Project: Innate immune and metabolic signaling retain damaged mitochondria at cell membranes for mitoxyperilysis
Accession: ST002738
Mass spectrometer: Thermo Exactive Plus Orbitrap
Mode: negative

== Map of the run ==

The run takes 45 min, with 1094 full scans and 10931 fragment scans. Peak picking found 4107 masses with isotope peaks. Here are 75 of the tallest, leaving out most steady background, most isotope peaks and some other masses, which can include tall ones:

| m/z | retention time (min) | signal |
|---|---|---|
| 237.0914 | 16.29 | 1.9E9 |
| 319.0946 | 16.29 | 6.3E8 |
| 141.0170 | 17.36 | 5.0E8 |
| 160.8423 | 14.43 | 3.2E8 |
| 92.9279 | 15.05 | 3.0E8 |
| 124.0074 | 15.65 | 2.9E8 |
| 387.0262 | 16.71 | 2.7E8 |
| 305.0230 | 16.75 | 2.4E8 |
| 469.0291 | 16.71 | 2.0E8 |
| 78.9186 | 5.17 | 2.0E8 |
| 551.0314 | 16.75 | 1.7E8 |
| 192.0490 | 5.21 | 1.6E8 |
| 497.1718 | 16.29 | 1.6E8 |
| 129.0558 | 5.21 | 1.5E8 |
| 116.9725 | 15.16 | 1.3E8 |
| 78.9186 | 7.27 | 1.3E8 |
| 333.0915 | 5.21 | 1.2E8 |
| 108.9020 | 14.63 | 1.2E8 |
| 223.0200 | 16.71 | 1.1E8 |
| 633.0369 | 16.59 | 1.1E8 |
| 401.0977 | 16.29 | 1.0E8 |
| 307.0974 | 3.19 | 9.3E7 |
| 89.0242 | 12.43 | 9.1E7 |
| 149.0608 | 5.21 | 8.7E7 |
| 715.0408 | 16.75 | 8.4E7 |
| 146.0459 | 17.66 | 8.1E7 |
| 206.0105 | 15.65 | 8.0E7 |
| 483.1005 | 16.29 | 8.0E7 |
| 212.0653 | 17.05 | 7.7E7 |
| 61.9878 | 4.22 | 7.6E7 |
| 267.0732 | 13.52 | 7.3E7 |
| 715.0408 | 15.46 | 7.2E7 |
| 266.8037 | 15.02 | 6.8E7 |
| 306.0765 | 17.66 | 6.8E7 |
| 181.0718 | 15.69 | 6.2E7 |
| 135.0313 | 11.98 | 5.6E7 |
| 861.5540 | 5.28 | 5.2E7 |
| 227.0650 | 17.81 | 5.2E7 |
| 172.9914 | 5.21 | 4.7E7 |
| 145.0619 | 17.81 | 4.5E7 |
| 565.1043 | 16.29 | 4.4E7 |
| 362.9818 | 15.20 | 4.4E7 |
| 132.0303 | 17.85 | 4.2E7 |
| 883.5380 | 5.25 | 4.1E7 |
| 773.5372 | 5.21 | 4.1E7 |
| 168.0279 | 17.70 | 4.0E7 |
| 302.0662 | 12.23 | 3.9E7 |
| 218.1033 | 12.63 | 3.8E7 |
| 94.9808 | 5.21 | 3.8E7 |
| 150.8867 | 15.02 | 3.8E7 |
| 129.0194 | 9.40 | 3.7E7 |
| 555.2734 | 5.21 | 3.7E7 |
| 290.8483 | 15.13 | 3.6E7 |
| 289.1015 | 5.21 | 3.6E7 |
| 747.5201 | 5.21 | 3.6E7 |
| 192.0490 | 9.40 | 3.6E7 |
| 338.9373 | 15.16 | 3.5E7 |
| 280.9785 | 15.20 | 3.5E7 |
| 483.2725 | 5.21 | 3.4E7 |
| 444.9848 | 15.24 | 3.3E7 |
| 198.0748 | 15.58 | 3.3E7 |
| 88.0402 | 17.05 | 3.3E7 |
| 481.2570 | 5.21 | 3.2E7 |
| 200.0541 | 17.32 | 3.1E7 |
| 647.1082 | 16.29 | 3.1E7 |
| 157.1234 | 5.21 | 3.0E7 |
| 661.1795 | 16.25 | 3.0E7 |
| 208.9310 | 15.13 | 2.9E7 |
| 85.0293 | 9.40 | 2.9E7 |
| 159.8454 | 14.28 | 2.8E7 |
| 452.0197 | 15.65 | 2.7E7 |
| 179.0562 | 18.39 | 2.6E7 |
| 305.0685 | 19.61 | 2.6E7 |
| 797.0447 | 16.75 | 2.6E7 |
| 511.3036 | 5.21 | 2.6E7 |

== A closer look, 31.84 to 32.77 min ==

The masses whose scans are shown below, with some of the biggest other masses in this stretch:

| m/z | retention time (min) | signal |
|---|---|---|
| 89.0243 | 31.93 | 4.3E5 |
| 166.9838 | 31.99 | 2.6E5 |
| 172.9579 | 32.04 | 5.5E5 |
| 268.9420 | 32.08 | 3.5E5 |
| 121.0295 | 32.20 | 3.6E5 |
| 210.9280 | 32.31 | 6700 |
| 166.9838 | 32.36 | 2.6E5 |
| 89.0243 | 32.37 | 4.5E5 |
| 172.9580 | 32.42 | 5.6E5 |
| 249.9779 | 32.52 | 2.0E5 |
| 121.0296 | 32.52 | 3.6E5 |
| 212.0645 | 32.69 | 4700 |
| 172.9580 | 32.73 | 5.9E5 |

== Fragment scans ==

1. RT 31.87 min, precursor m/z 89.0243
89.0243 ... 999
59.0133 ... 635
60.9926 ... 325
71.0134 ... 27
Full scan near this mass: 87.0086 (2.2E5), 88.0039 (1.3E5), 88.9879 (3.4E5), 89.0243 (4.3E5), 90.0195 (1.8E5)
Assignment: C3H5O3-; most likely C3H6O3 as [M-H]-. No structure assigned. (p = 0.89).
Candidates for C3H6O3 [M-H]-, with the chance of each:
49% 3-hydroxypropionic acid, O=C(O)CCO
14% Dihydroxyacetone, O=C(CO)CO
3% oxetane-2,2-diol, OC1(O)CCO1
34% not listed
Fragment ions:
59.0133: C2H3O2- loss of CH2O
60.9926: CHO3- loss of C2H4
71.0134: C3H3O2- loss of H2O
89.0243: C3H5O3- (precursor)

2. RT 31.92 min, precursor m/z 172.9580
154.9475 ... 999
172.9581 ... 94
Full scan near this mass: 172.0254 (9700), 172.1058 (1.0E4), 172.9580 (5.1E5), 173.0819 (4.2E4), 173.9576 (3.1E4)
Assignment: Reads as inorganic or metal-containing ion. (p = 0.80)

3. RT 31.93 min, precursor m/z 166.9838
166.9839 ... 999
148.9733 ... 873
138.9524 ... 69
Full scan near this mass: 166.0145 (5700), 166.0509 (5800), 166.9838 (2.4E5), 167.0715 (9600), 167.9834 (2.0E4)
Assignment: Probably not a sample metabolite as such: iron adduct ion, FeC3H11O2S-. This scan alone may not settle the call. (p = 0.80)

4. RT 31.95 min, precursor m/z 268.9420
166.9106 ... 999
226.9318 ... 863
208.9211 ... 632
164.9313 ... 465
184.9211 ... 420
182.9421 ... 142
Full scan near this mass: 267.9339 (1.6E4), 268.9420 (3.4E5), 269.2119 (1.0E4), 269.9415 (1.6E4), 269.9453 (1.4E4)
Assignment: Reads as inorganic or metal-containing ion. (p = 0.80)

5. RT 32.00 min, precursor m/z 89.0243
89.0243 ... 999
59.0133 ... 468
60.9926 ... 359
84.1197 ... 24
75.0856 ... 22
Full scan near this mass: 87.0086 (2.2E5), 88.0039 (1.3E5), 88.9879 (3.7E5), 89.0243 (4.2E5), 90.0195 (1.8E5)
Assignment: C3H5O3-; most likely C3H6O3 as [M-H]-. No structure assigned. (p = 0.71).
Candidates for C3H6O3 [M-H]-, with the chance of each:
8% 3-hydroxypropionic acid, O=C(O)CCO
5% oxetane-2,2-diol, OC1(O)CCO1
4% Dihydroxyacetone, O=C(CO)CO
4% 3-(hydroxymethyl)oxiran-2-ol, OCC1OC1O
79% not listed
Fragment ions:
59.0133: C2H3O2- loss of CH2O
60.9926: CHO3- loss of C2H4
89.0243: C3H5O3- (precursor)

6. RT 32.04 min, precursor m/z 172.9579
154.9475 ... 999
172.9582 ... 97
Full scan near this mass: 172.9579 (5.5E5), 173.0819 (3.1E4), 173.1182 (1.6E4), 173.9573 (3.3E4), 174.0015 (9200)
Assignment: Reads as inorganic or metal-containing ion. (p = 0.80)

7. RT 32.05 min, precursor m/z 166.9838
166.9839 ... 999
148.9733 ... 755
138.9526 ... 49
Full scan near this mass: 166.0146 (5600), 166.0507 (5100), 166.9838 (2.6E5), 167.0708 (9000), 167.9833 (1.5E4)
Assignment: Probably not a sample metabolite as such: iron adduct ion, FeC3H11O2S-. This scan alone may not settle the call. (p = 0.80)

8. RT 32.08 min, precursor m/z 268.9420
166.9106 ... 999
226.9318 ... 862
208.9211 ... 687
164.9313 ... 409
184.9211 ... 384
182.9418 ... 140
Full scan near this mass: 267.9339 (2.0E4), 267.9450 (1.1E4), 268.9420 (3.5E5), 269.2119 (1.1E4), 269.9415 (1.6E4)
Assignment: Reads as inorganic or metal-containing ion. (p = 0.80)

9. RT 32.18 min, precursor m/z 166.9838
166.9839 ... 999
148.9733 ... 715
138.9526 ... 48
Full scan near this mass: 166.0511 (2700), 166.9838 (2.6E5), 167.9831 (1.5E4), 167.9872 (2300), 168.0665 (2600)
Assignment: Probably not a sample metabolite as such: iron adduct ion, FeC3H11O2S-. This scan alone may not settle the call. (p = 0.80)

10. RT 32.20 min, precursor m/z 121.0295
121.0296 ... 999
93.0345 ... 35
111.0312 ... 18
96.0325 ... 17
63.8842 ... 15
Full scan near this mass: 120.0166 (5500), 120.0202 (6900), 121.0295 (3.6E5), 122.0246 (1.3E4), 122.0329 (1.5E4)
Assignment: The ion is C7H5O2-.

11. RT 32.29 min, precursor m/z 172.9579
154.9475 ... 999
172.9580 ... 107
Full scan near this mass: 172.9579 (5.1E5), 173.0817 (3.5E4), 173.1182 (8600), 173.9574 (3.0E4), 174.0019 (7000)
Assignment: Reads as inorganic or metal-containing ion. (p = 0.65)

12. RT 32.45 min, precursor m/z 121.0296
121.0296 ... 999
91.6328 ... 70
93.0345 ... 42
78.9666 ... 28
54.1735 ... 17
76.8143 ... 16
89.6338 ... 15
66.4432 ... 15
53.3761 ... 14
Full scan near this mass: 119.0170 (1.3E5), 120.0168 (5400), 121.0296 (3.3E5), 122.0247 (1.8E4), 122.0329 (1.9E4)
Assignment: The ion is C7H5O2-.

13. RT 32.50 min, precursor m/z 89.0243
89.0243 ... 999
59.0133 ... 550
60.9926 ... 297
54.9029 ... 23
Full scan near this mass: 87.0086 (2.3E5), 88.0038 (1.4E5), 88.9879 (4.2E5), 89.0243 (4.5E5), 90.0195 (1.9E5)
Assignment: C3H5O3-; most likely C3H6O3 as [M-H]-. No structure assigned. This scan alone may not settle the call. (p = 0.80).
Candidates for C3H6O3 [M-H]-, with the chance of each:
19% 3-hydroxypropionic acid, O=C(O)CCO
5% Dihydroxyacetone, O=C(CO)CO
4% monoethyl carbonate, CCOC(=O)O
4% oxetane-2,2-diol, OC1(O)CCO1
68% not listed
Fragment ions:
59.0133: C2H3O2- loss of CH2O
60.9926: CHO3- loss of C2H4
89.0243: C3H5O3- (precursor)

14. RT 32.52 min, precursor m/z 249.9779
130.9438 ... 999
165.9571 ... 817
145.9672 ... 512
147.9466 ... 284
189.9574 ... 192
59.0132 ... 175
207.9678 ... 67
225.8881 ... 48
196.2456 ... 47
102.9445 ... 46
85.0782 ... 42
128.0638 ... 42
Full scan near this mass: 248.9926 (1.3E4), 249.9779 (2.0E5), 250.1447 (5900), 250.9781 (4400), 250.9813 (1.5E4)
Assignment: Reads as inorganic or metal-containing ion. (p = 0.80)

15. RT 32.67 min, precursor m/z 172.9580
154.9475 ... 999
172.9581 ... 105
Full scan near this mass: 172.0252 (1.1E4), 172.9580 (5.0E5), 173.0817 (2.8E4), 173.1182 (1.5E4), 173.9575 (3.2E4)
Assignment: Reads as inorganic or metal-containing ion. (p = 0.80)

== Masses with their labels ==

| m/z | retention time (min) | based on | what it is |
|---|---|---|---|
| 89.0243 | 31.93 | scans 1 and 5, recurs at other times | probably C3H6O3 [M-H]- (perhaps background, or a peak's tail) |
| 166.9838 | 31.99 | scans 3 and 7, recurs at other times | probably an iron adduct ion (perhaps background, or a peak's tail) |
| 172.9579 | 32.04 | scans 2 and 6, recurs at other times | probably an inorganic or metal-containing ion (perhaps background, or a peak's tail) |
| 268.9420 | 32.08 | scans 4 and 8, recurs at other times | probably an inorganic or metal-containing ion (perhaps background, or a peak's tail) |
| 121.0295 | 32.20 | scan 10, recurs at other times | probably C7H5O2- (perhaps background, or a peak's tail) |
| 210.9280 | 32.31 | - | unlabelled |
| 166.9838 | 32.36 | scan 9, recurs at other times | probably an iron adduct ion (perhaps background, or a peak's tail) |
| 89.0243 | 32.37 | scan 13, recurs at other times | probably C3H6O3 [M-H]- (perhaps background, or a peak's tail) |
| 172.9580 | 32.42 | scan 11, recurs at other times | probably an inorganic or metal-containing ion (perhaps background, or a peak's tail) |
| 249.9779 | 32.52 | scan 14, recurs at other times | probably an inorganic or metal-containing ion (perhaps background, or a peak's tail) |
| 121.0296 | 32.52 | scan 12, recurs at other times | probably C7H5O2- (perhaps background, or a peak's tail) |
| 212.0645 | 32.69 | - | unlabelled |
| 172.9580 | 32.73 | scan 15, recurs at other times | probably an inorganic or metal-containing ion (perhaps background, or a peak's tail) |